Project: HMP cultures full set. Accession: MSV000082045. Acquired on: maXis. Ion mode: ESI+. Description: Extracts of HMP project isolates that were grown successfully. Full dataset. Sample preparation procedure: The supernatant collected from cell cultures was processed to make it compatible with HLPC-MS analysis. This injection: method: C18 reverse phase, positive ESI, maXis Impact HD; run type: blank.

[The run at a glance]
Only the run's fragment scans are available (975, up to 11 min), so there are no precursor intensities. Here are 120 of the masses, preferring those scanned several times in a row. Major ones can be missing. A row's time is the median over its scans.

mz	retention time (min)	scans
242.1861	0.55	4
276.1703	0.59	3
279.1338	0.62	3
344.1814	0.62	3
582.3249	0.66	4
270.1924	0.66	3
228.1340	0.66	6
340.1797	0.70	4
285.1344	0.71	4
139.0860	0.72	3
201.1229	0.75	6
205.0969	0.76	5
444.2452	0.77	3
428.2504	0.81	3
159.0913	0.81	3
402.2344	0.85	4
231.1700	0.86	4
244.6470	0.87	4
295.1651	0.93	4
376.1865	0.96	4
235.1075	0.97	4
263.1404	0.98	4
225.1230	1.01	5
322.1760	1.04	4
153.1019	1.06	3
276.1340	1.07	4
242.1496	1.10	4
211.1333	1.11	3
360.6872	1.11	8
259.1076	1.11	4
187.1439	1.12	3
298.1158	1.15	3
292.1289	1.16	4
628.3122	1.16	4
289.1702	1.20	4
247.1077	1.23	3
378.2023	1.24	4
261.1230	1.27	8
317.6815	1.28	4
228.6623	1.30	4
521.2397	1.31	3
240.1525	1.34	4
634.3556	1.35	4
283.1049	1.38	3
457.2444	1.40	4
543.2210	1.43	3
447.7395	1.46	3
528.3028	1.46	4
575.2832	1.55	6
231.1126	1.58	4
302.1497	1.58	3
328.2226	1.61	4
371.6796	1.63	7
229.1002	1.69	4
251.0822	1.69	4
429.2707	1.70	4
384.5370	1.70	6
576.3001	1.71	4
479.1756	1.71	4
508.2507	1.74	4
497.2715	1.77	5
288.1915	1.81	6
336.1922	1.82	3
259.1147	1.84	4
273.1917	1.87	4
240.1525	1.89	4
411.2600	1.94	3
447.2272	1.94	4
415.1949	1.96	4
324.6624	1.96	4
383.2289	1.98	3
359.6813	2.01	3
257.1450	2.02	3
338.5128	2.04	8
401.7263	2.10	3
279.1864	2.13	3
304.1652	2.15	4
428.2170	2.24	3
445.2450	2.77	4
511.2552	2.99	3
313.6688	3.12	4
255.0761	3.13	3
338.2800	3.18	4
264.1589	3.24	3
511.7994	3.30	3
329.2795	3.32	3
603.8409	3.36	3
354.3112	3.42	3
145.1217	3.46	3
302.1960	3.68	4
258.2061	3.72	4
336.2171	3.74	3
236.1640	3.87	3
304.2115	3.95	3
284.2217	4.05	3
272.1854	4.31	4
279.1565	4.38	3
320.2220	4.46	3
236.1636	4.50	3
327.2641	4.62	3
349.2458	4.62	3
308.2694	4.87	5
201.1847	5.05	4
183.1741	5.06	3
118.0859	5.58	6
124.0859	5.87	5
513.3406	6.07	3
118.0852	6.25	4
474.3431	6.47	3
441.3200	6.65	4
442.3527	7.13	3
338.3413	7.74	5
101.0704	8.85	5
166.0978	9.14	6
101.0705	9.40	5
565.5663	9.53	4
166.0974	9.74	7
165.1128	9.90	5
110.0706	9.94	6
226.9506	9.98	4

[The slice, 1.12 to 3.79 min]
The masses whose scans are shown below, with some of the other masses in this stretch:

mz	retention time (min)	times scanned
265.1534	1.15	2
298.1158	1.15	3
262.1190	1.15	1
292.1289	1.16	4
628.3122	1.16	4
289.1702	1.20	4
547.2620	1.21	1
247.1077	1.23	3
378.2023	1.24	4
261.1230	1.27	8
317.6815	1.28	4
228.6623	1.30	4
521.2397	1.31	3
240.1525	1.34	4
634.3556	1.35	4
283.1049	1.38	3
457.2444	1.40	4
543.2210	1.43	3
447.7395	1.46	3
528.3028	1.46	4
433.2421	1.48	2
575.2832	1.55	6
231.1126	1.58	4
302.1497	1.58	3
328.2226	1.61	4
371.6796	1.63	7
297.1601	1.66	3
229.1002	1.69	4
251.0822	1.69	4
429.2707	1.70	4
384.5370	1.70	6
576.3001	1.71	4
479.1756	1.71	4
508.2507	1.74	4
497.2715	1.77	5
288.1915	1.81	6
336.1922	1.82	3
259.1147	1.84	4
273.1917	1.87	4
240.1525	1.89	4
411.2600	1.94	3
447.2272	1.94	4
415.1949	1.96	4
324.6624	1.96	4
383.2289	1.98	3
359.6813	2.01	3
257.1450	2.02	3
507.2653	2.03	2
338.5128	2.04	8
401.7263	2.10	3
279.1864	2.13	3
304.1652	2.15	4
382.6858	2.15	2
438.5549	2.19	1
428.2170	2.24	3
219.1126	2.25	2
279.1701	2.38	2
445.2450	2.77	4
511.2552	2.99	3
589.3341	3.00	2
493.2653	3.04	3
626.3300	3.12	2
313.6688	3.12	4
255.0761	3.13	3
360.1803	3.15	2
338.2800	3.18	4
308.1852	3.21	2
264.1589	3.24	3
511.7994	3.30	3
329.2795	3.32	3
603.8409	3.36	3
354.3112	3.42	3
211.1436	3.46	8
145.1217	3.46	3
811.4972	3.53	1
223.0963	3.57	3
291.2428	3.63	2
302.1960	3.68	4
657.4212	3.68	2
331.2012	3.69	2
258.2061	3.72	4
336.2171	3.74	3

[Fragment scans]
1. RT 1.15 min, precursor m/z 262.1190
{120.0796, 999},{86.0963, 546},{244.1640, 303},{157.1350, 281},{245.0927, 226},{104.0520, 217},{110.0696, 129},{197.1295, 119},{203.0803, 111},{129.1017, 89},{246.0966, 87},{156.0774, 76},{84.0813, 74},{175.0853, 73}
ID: Likely formula C13H15N3O3 ([M+H]+, ion C13H16N3O3+).
Candidates for C13H15N3O3 [M+H]+, with the chance of each: Glycyl-tryptophan, NCC(=O)NC(Cc1c[nH]c2ccccc12)C(=O)O, p=24%; Trp-gly, NC(Cc1c[nH]c2ccccc12)C(=O)NCC(=O)O, p=6%; something else, p=70%
Annotated peaks: 203.0803: C11H11N2O2+; 175.0853: C10H11N2O+; 120.0796: C8H10N+; 86.0963: C5H12N+; 84.0813: C5H10N+

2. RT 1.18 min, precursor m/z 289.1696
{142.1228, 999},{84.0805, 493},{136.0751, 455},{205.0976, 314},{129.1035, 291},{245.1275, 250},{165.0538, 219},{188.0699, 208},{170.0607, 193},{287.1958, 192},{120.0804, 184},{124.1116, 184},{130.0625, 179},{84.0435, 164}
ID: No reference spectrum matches. No formula scored well. By mass alone: 124.1116 C8H14N+, 84.0805 C5H10N+, 84.0435 C4H6NO+. Possible markers: 84.0805 (lysine or pipecolate immonium), 84.0435 (glutamate or glutamine fragment).

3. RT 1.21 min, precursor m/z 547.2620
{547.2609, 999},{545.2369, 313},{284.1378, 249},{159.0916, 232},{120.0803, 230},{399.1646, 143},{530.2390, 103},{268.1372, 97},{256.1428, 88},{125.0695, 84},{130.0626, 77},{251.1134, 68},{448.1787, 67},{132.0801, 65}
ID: Likely formula C24H34N8O7 ([M+H]+, ion C24H35N8O7+).
Candidates for C24H34N8O7 [M+H]+, with the chance of each: N=C(N)NCCCC(NC(=O)C1CCC(=O)N1)C(=O)NC(Cc1ccccc1)C(=O)NC(CC(N)=O)C(=O)O (in silico), p=15%; something else, p=85%
Annotated peaks: 547.2609: C24H35N8O7+ (precursor); 448.1787: C18H24N8O6+•; 284.1378: C16H18N3O2+; 268.1372: C10H22NO7+; 256.1428: C15H18N3O+; 251.1134: C11H15N4O3+; 159.0916: C10H11N2+; 132.0801: C9H10N+; 125.0695: C6H9N2O+; 120.0803: C8H10N+

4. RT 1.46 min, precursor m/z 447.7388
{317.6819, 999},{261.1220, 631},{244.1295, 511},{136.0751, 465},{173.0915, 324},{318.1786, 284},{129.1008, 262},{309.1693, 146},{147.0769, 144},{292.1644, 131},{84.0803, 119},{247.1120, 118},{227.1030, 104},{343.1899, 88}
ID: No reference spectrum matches. No formula scored well. By mass alone: 173.0915 C7H13N2O3+, 136.0751 C8H10NO+, 84.0803 C5H10N+. Possible markers: 136.0751 (tyrosine immonium).

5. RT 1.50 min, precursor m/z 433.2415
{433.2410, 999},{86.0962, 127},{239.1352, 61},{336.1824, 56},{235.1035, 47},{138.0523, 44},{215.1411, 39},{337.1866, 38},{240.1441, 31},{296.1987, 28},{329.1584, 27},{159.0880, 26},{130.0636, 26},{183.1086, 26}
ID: Likely formula C20H34N4O5 ([M+Na]+, ion C20H34N4NaO5+). This ion alone may not settle the call.
Annotated peaks: 433.2410: C20H34N4NaO5+ (precursor); 296.1987: C18H24N4+•; 239.1352: C10H20N2NaO3+; 215.1411: C15H19O+; 159.0880: C8H12N2Na+; 138.0523: C5H9NNaO2+; 130.0636: C9H8N+; 86.0962: C5H12N+

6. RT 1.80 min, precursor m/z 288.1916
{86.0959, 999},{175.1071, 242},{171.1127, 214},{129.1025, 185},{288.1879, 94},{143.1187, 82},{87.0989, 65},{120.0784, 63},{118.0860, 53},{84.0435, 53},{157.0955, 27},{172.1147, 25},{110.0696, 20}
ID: Likely formula C13H25N3O4 ([M+H]+, ion C13H26N3O4+). Likely class: Polypeptides.
Candidates for C13H25N3O4 [M+H]+, with the chance of each: Leu-Gly-Val, CC(C)CC(N)C(=O)NCC(=O)NC(C(=O)O)C(C)C, p=28%; Ile-Gly-Val, CCC(C)C(N)C(=O)NCC(=O)NC(C(=O)O)C(C)C, p=17%; something else, p=55%
Annotated peaks: 288.1879: C13H26N3O4+ (precursor); 175.1071: C7H15N2O3+; 171.1127: C8H15N2O2+; 129.1025: C6H13N2O+; 118.0860: C5H12NO2+; 86.0959: C5H12N+; 84.0435: C4H6NO+

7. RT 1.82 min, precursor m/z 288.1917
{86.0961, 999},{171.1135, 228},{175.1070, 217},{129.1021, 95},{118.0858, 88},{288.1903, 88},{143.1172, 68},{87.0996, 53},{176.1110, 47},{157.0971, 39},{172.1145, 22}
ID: Likely formula C13H25N3O4 ([M+H]+, ion C13H26N3O4+). Likely class: Polypeptides.
Candidates for C13H25N3O4 [M+H]+, with the chance of each: Leu-Gly-Val, CC(C)CC(N)C(=O)NCC(=O)NC(C(=O)O)C(C)C, p=28%; Ile-Gly-Val, CCC(C)C(N)C(=O)NCC(=O)NC(C(=O)O)C(C)C, p=17%; something else, p=55%
Annotated peaks: 288.1903: C13H26N3O4+ (precursor); 175.1070: C7H15N2O3+; 143.1172: C7H15N2O+; 129.1021: C6H13N2O+; 118.0858: C5H12NO2+; 86.0961: C5H12N+

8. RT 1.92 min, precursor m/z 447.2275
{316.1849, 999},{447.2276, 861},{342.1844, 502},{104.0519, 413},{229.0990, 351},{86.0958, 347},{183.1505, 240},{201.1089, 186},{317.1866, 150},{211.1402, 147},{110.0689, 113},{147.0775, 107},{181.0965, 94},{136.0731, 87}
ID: Likely formula C19H34N4O6S ([M+H]+, ion C19H35N4O6S+).
Candidates for C19H34N4O6S [M+H]+, with the chance of each: CSCCC(N)C(=O)N1CCCC1C(=O)NC(CC(C)C)C(=O)NC(CO)C(=O)O (in silico), p=8%; CCC(C)C(NC(=O)C1CCCN1C(=O)C(N)CCSC)C(=O)NC(CO)C(=O)O (in silico), p=7%; something else, p=85%
Annotated peaks: 447.2276: C19H35N4O6S+ (precursor); 316.1849: C14H26N3O5+; 229.0990: C10H17N2O2S+; 181.0965: C9H13N2O2+; 147.0775: C8H9N3+•; 104.0519: C4H10NS+; 86.0958: C5H12N+

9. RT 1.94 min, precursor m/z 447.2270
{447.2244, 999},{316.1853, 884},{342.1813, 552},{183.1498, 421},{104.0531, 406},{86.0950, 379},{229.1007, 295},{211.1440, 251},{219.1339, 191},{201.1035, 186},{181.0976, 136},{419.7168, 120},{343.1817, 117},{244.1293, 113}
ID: Likely formula C19H34N4O6S ([M+H]+, ion C19H35N4O6S+).
Candidates for C19H34N4O6S [M+H]+, with the chance of each: CSCCC(N)C(=O)N1CCCC1C(=O)NC(CC(C)C)C(=O)NC(CO)C(=O)O (in silico), p=8%; CCC(C)C(NC(=O)C1CCCN1C(=O)C(N)CCSC)C(=O)NC(CO)C(=O)O (in silico), p=7%; something else, p=85%
Annotated peaks: 447.2244: C19H35N4O6S+ (precursor); 316.1853: C14H26N3O5+; 219.1339: C9H19N2O4+; 211.1440: C11H19N2O2+; 104.0531: C4H10NS+

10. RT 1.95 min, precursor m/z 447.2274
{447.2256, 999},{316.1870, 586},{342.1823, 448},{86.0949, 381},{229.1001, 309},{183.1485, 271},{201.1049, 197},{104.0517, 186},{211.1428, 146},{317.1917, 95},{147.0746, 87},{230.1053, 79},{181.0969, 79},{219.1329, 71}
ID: Likely formula C19H34N4O6S ([M+H]+, ion C19H35N4O6S+).
Candidates for C19H34N4O6S [M+H]+, with the chance of each: CSCCC(N)C(=O)N1CCCC1C(=O)NC(CC(C)C)C(=O)NC(CO)C(=O)O (in silico), p=8%; CCC(C)C(NC(=O)C1CCCN1C(=O)C(N)CCSC)C(=O)NC(CO)C(=O)O (in silico), p=7%; something else, p=85%
Annotated peaks: 447.2256: C19H35N4O6S+ (precursor); 342.1823: C16H28N3O3S+; 219.1329: C9H19N2O4+; 211.1428: C11H19N2O2+; 201.1049: C9H17N2OS+; 183.1485: C10H19N2O+; 181.0969: C9H13N2O2+; 104.0517: C4H10NS+

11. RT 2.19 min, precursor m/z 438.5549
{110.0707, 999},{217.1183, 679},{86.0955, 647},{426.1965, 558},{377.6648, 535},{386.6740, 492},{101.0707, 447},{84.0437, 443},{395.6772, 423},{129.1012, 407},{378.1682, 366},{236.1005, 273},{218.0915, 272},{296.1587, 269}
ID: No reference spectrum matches. No formula scored well. By mass alone: 129.1012 C6H13N2O+, 110.0707 C5H8N3+, 101.0707 C4H9N2O+, 86.0955 C5H12N+, 84.0437 C4H6NO+. Possible markers: 110.0707 (histidine immonium), 86.0955 (leucine or isoleucine immonium), 84.0437 (glutamate or glutamine fragment).

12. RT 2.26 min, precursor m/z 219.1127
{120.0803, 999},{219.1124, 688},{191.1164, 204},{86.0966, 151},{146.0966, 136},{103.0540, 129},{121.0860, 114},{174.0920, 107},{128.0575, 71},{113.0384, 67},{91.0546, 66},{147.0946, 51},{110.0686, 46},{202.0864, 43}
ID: Likely formula C12H14N2O2 ([M+H]+, ion C12H15N2O2+). Likely class: Carboxylic acids and derivatives.
Candidates for C12H14N2O2 [M+H]+, with the chance of each: Cyclo(L-Phe-Ala), CC1NC(=O)C(Cc2ccccc2)NC1=O, p=45%; something else, p=55%
Annotated peaks: 219.1124: C12H15N2O2+ (precursor); 191.1164: C11H15N2O+; 146.0966: C10H12N+; 120.0803: C8H10N+; 113.0384: C9H5+; 103.0540: C8H7+; 91.0546: C7H7+

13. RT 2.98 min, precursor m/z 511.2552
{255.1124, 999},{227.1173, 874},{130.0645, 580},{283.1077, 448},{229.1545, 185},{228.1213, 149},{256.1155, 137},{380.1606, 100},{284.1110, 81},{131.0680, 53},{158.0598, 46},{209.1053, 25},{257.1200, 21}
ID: Likely formula C27H34N4O6 ([M+H]+, ion C27H35N4O6+).
Annotated peaks: 255.1124: C15H15N2O2+; 229.1545: C11H21N2O3+; 227.1173: C14H15N2O+; 158.0598: C10H8NO+; 130.0645: C9H8N+

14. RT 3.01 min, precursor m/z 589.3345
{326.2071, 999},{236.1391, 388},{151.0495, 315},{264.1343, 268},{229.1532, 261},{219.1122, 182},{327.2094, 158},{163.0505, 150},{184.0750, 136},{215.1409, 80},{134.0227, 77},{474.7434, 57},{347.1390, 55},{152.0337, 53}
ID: Likely formula C29H44N6O7 ([M+H]+, ion C29H45N6O7+).
Annotated peaks: 264.1343: C15H20O4+•; 236.1391: C12H18N3O2+; 229.1532: C11H21N2O3+; 219.1122: C12H15N2O2+; 184.0750: C12H10NO+; 152.0337: C7H6NO3+; 151.0495: C7H7N2O2+; 134.0227: C7H4NO2+

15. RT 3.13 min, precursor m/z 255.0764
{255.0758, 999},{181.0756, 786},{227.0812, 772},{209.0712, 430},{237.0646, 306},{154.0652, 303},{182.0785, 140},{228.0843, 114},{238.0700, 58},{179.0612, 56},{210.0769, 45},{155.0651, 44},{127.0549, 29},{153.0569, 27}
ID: Likely formula C14H10N2O3 ([M+H]+, ion C14H11N2O3+).
Candidates for C14H10N2O3 [M+H]+, with the chance of each: 9H-Pyrido(3,4-b)indole-3-carboxylic acid, 1-acetyl-, CC(=O)c1nc(C(=O)O)cc2c1[nH]c1ccccc12, p=15%; O=C(O)c1cc2c([nH]c3ccccc32)c(C=CO)n1 (in silico), p=10%; something else, p=75%
Annotated peaks: 255.0758: C14H11N2O3+ (precursor); 237.0646: C14H9N2O2+; 227.0812: C13H11N2O2+; 181.0756: C12H9N2+; 154.0652: C11H8N+

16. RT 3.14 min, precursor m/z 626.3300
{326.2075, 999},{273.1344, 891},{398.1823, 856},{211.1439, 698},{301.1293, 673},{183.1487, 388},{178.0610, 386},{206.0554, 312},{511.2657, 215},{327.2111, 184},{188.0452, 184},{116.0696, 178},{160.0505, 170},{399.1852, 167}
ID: Likely formula C31H43N7O7 ([M+H]+, ion C31H44N7O7+). Likely class: Carboxylic acids and derivatives.
Annotated peaks: 398.1823: C22H26N2O5+•; 326.2075: C17H24N7+; 301.1293: C17H19NO4+•; 273.1344: C16H19NO3+•; 211.1439: C11H19N2O2+; 206.0554: C9H8N3O3+; 188.0452: C9H6N3O2+; 183.1487: C10H19N2O+; 178.0610: C8H8N3O2+; 160.0505: C8H6N3O+; 116.0696: C5H10NO2+

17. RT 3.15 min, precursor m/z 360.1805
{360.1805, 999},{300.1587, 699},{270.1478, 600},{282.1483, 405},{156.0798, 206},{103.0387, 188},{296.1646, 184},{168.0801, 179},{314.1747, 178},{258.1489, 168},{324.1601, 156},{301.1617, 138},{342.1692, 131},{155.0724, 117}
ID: Likely formula C20H25NO5 ([M+H]+, ion C20H26NO5+).
Annotated peaks: 360.1805: C20H26NO5+ (precursor); 342.1692: C20H24NO4+; 314.1747: C19H24NO3+; 300.1587: C18H22NO3+; 282.1483: C18H20NO2+; 270.1478: C17H20NO2+; 168.0801: C12H10N+; 156.0798: C11H10N+; 155.0724: C11H9N+•; 103.0387: C4H7O3+

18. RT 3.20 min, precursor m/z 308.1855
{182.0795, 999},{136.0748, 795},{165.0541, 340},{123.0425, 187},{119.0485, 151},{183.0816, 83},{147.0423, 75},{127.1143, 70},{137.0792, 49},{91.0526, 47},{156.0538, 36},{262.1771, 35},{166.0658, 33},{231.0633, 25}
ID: [M+H]+, C17H25NO4, C(CC)CCCCC(=O)NC(Cc1ccc(O)cc1)C(=O)O, Tyr-C8:0 [level 2]. Compound class: Organic acids and derivatives / Carboxylic acids and derivatives.
Annotated peaks: 182.0795: C9H12NO3+; 165.0541: C9H9O3+; 136.0748: C8H10NO+ tyrosine immonium; 123.0425: C7H7O2+; 119.0485: C8H7O+

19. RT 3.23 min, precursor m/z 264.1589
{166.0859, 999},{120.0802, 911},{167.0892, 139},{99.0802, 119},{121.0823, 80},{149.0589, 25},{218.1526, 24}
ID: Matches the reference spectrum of Phe-C6:0. Formula C15H21NO3, ion [M+H]+, structure CCCCCC(=O)NC(Cc1ccccc1)C(=O)O.
Annotated peaks: 218.1526: C14H20NO+; 166.0859: C9H12NO2+; 149.0589: C9H9O2+; 120.0802: C8H10N+ phenylalanine immonium; 99.0802: C6H11O+

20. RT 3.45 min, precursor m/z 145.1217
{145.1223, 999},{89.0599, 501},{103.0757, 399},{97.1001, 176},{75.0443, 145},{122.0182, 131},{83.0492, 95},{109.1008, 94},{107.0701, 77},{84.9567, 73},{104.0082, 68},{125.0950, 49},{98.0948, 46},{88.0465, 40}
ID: Likely formula C8H16O2 ([M+H]+, ion C8H17O2+). Likely class: Fatty Acyls.
Candidates for C8H16O2 [M+H]+, with the chance of each: octanoate, CCCCCCCC(=O)O, p=23%; 6-Methylheptanoic acid, CC(C)CCCCC(=O)O, p=5%; Methyl heptanoate, CCCCCCC(=O)OC, p=4%; something else, p=68%
Annotated peaks: 145.1223: C8H17O2+ (precursor); 109.1008: C8H13+; 103.0757: C5H11O2+; 97.1001: C7H13+; 83.0492: C5H7O+; 75.0443: C3H7O2+

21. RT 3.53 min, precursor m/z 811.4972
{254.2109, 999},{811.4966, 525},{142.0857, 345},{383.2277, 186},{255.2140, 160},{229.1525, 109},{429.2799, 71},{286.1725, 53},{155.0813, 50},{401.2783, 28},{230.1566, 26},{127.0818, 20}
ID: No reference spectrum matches. No formula scored well. By mass alone: 155.0813 C7H11N2O2+, 142.0857 C7H12NO2+.

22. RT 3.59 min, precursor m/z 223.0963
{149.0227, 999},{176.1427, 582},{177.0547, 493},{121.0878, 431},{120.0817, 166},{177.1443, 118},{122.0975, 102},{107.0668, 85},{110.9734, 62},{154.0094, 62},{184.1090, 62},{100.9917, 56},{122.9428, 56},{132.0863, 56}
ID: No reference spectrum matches. No formula scored well. Mass differences fit C2H6O to 177.0547.

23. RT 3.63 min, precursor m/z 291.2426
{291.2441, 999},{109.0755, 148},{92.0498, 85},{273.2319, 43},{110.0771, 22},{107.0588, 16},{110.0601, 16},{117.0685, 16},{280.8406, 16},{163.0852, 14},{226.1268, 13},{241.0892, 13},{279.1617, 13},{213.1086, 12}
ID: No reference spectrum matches. No formula scored well. Mass differences fit H2O to 273.2319. By mass alone: 110.0601 C6H8NO+, 109.0755 C6H9N2+.

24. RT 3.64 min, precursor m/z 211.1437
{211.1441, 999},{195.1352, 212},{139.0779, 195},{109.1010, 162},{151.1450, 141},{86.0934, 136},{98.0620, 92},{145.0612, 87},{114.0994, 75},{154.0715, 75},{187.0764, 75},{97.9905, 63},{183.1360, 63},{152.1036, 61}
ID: Likely formula C11H18N2O2 ([M+H]+, ion C11H19N2O2+).

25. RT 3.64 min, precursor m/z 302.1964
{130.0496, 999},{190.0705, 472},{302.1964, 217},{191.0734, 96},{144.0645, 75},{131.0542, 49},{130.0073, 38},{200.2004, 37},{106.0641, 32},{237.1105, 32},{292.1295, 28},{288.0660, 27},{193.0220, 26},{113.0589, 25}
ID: Best ion formula, uncertain: C15H28NO5+. Likely class: Carboxylic acids and derivatives.
Annotated peaks: 302.1964: C15H28NO5+ (precursor); 190.0705: C7H12NO5+; 144.0645: C6H10NO3+; 130.0496: C5H8NO3+

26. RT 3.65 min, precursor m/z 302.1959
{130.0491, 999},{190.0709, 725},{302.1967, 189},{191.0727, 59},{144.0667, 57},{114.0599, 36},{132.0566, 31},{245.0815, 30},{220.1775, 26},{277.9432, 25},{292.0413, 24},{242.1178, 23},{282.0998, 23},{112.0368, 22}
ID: Likely formula C15H27NO5 ([M+H]+, ion C15H28NO5+). A better scan would help confirm this.
Annotated peaks: 302.1967: C15H28NO5+ (precursor); 190.0709: C7H12NO5+; 130.0491: C5H8NO3+

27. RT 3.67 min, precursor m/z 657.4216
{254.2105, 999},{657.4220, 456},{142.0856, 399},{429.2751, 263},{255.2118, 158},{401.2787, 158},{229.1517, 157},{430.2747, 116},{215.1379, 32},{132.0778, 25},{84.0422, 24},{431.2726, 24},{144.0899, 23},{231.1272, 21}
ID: Best ion formula, uncertain: C36H57N4O7+.
Annotated peaks: 657.4220: C36H57N4O7+ (precursor); 401.2787: C24H37N2O3+; 254.2105: C15H28NO2+; 142.0856: C7H12NO2+

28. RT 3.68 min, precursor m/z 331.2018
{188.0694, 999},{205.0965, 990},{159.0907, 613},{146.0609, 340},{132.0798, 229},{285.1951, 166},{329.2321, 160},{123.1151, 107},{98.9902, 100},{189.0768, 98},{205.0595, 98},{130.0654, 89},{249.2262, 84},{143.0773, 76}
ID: [M+H]+ of C19H26N2O3, probably Trp-C8:0, CCCCCCCC(=O)NC(Cc1c[nH]c2ccccc12)C(=O)O. Likely class: Carboxylic acids and derivatives.
Candidates for C19H26N2O3 [M+H]+, with the chance of each: Trp-C8:0, CCCCCCCC(=O)NC(Cc1c[nH]c2ccccc12)C(=O)O, p=83%; something else, p=17%
Annotated peaks: 285.1951: C18H25N2O+; 205.0965: C11H13N2O2+; 205.0595: C10H9N2O3+; 188.0694: C11H10NO2+; 159.0907: C10H11N2+ tryptophan immonium; 132.0798: C9H10N+; 130.0654: C9H8N+ indolylmethyl (quinolinium)

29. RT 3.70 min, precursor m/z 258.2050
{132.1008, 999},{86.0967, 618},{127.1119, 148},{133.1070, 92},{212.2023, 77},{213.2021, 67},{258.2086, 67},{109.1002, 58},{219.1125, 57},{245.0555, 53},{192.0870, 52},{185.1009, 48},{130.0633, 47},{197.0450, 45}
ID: Likely formula C14H27NO3 ([M+H]+, ion C14H28NO3+). Likely class: Carboxylic acids and derivatives. A better scan would help confirm this.
Candidates for C14H27NO3 [M+H]+, with the chance of each: Leu-C8:0, CCCCCCCC(=O)NC(CC(C)C)C(=O)O, p=29%; 2-(octanoylamino)hexanoic acid, CCCCCCCC(=O)NC(CCCC)C(=O)O, p=15%; something else, p=56%
Annotated peaks: 132.1008: C6H14NO2+; 127.1119: C8H15O+; 109.1002: C8H13+; 86.0967: C5H12N+

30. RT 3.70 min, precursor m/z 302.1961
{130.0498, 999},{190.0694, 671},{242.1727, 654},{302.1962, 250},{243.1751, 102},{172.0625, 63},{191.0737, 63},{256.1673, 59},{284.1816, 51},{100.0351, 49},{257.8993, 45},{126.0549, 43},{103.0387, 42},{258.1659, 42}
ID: Likely formula C15H27NO5 ([M+H]+, ion C15H28NO5+). A better scan would help confirm this.
Annotated peaks: 302.1962: C15H28NO5+ (precursor); 190.0694: C7H12NO5+; 130.0498: C5H8NO3+; 126.0549: C6H8NO2+; 103.0387: C4H7O3+

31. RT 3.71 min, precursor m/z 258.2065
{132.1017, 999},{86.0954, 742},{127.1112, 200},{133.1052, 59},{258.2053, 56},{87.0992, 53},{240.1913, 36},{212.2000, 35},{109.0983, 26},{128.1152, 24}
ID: Likely formula C14H27NO3 ([M+H]+, ion C14H28NO3+). Likely class: Carboxylic acids and derivatives.
Candidates for C14H27NO3 [M+H]+, with the chance of each: Leu-C8:0, CCCCCCCC(=O)NC(CC(C)C)C(=O)O, p=14%; 3-methyl-2-(octanoylamino)pentanoic acid, CCCCCCCC(=O)NC(C(=O)O)C(C)CC (in silico), p=6%; something else, p=80%
Annotated peaks: 258.2053: C14H28NO3+ (precursor); 132.1017: C6H14NO2+; 127.1112: C8H15O+; 86.0954: C5H12N+

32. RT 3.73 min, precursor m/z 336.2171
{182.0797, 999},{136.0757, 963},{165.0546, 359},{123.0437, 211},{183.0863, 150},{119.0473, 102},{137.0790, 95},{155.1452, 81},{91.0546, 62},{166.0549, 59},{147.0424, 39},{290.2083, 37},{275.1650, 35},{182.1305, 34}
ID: Tentatively C10:0 N-Acyl Tyrosine, CCCCCCCCCC(=O)NC(Cc1ccc(O)cc1)C(=O)O or a related isomer (C19H29NO4, [M+H]+). A better scan would help confirm this.
Candidates for C19H29NO4 [M+H]+, with the chance of each: C10:0 N-Acyl Tyrosine, CCCCCCCCCC(=O)NC(Cc1ccc(O)cc1)C(=O)O, p=39%; 2-(decanoylamino)-3-hydroxy-3-phenylpropanoic acid, CCCCCCCCCC(=O)NC(C(=O)O)C(O)c1ccccc1, p=3%; something else, p=58%
Annotated peaks: 182.0797: C9H12NO3+; 165.0546: C9H9O3+; 136.0757: C8H10NO+; 123.0437: C7H7O2+; 91.0546: C7H7+

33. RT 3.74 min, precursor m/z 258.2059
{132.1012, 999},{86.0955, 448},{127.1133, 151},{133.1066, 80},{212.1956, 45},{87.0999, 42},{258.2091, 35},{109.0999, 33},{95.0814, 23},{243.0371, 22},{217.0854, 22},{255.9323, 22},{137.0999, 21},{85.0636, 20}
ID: Likely formula C14H27NO3 ([M+H]+, ion C14H28NO3+). Likely class: Carboxylic acids and derivatives. A better scan would help confirm this.
Candidates for C14H27NO3 [M+H]+, with the chance of each: Leu-C8:0, CCCCCCCC(=O)NC(CC(C)C)C(=O)O, p=31%; 3-methyl-2-(octanoylamino)pentanoic acid, CCCCCCCC(=O)NC(C(=O)O)C(C)CC (in silico), p=4%; something else, p=65%
Annotated peaks: 132.1012: C6H14NO2+; 86.0955: C5H12N+

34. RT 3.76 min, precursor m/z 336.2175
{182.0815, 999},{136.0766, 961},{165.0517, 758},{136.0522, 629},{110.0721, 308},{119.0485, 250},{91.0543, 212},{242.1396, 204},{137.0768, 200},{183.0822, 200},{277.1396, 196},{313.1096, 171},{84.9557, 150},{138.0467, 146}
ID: Best ion formula, uncertain: C19H30NO4+.

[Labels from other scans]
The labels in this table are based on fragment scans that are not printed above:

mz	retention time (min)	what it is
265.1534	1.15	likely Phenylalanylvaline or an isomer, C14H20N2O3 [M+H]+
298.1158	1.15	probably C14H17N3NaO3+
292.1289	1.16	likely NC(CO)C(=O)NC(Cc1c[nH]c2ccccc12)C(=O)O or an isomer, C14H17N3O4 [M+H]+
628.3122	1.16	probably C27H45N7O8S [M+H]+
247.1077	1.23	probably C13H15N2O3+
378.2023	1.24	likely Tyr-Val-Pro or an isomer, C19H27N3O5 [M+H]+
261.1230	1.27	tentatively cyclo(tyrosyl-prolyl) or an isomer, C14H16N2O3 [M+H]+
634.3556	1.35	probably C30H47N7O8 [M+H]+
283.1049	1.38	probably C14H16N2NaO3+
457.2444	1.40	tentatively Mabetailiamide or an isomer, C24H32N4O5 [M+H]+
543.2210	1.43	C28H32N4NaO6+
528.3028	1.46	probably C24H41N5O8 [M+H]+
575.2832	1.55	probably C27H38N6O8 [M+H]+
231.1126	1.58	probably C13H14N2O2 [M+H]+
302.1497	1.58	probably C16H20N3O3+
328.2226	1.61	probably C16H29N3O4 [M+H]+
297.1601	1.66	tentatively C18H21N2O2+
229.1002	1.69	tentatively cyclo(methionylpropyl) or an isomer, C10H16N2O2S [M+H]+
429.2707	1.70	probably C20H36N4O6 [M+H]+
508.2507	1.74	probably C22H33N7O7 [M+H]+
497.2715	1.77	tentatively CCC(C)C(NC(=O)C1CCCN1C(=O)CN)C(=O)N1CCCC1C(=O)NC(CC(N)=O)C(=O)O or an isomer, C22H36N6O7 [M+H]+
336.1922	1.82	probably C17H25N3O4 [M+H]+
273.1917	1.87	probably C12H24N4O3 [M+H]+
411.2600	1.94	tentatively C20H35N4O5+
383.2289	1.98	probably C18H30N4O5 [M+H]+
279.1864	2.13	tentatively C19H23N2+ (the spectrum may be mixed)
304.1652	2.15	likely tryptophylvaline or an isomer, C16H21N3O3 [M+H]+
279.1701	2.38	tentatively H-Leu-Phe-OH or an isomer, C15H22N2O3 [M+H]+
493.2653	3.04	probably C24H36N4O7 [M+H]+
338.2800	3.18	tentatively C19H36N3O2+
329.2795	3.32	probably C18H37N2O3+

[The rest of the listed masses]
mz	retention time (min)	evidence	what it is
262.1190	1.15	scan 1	probably C13H15N3O3 [M+H]+
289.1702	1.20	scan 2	unknown
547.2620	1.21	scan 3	probably C24H34N8O7 [M+H]+
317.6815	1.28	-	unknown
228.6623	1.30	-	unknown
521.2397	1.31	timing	probably [2M+H]+ of the molecule that gives 261.1230 (tentatively cyclo(tyrosyl-prolyl) or an isomer)
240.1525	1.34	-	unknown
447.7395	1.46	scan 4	unknown
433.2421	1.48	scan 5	probably C20H34N4O5 [M+Na]+
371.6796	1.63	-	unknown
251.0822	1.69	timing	probably [M+Na]+ of the molecule that gives 229.1002 (tentatively cyclo(methionylpropyl) or an isomer)
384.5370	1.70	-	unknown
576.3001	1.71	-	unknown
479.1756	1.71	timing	probably [2M+Na]+ of the molecule that gives 229.1002 (tentatively cyclo(methionylpropyl) or an isomer)
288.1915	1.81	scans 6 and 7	probably C13H25N3O4 [M+H]+
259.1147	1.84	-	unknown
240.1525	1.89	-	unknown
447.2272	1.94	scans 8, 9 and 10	probably C19H34N4O6S [M+H]+
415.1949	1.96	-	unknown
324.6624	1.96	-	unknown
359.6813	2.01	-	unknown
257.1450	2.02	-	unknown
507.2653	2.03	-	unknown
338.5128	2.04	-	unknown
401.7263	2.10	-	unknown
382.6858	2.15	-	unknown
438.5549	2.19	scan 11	unknown
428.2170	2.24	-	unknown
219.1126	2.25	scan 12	probably C12H14N2O2 [M+H]+
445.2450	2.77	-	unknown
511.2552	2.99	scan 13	probably C27H34N4O6 [M+H]+
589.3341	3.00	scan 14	probably C29H44N6O7 [M+H]+
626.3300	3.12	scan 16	probably C31H43N7O7 [M+H]+
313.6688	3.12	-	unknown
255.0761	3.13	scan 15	probably C14H10N2O3 [M+H]+
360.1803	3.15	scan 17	probably C20H25NO5 [M+H]+
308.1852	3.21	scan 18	putatively Tyr-C8:0, C17H25NO4 [M+H]+
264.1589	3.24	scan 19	putatively Phe-C6:0, C15H21NO3 [M+H]+
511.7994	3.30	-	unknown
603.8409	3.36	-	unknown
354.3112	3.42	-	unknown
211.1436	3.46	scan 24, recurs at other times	probably C11H18N2O2 [M+H]+ (perhaps background, or a peak's tail)
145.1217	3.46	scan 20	probably C8H16O2 [M+H]+
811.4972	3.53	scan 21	unknown
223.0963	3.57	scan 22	unknown
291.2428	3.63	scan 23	unknown
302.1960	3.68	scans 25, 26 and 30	probably C15H27NO5 [M+H]+
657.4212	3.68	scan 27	tentatively C36H57N4O7+
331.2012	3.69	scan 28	likely Trp-C8:0, C19H26N2O3 [M+H]+
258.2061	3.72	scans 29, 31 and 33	probably C14H27NO3 [M+H]+
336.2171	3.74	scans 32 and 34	tentatively C10:0 N-Acyl Tyrosine or an isomer, C19H29NO4 [M+H]+

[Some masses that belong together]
- At 1.27 min, 2 masses probably come from one molecule, tentatively cyclo(tyrosyl-prolyl) or an isomer (C14H16N2O3): 261.1230 [M+H]+ and 521.2397 [2M+H]+.
- At 1.69 min, 3 masses probably come from one molecule, tentatively cyclo(methionylpropyl) or an isomer (C10H16N2O2S): 229.1002 [M+H]+, 251.0822 [M+Na]+ and 479.1756 [2M+Na]+.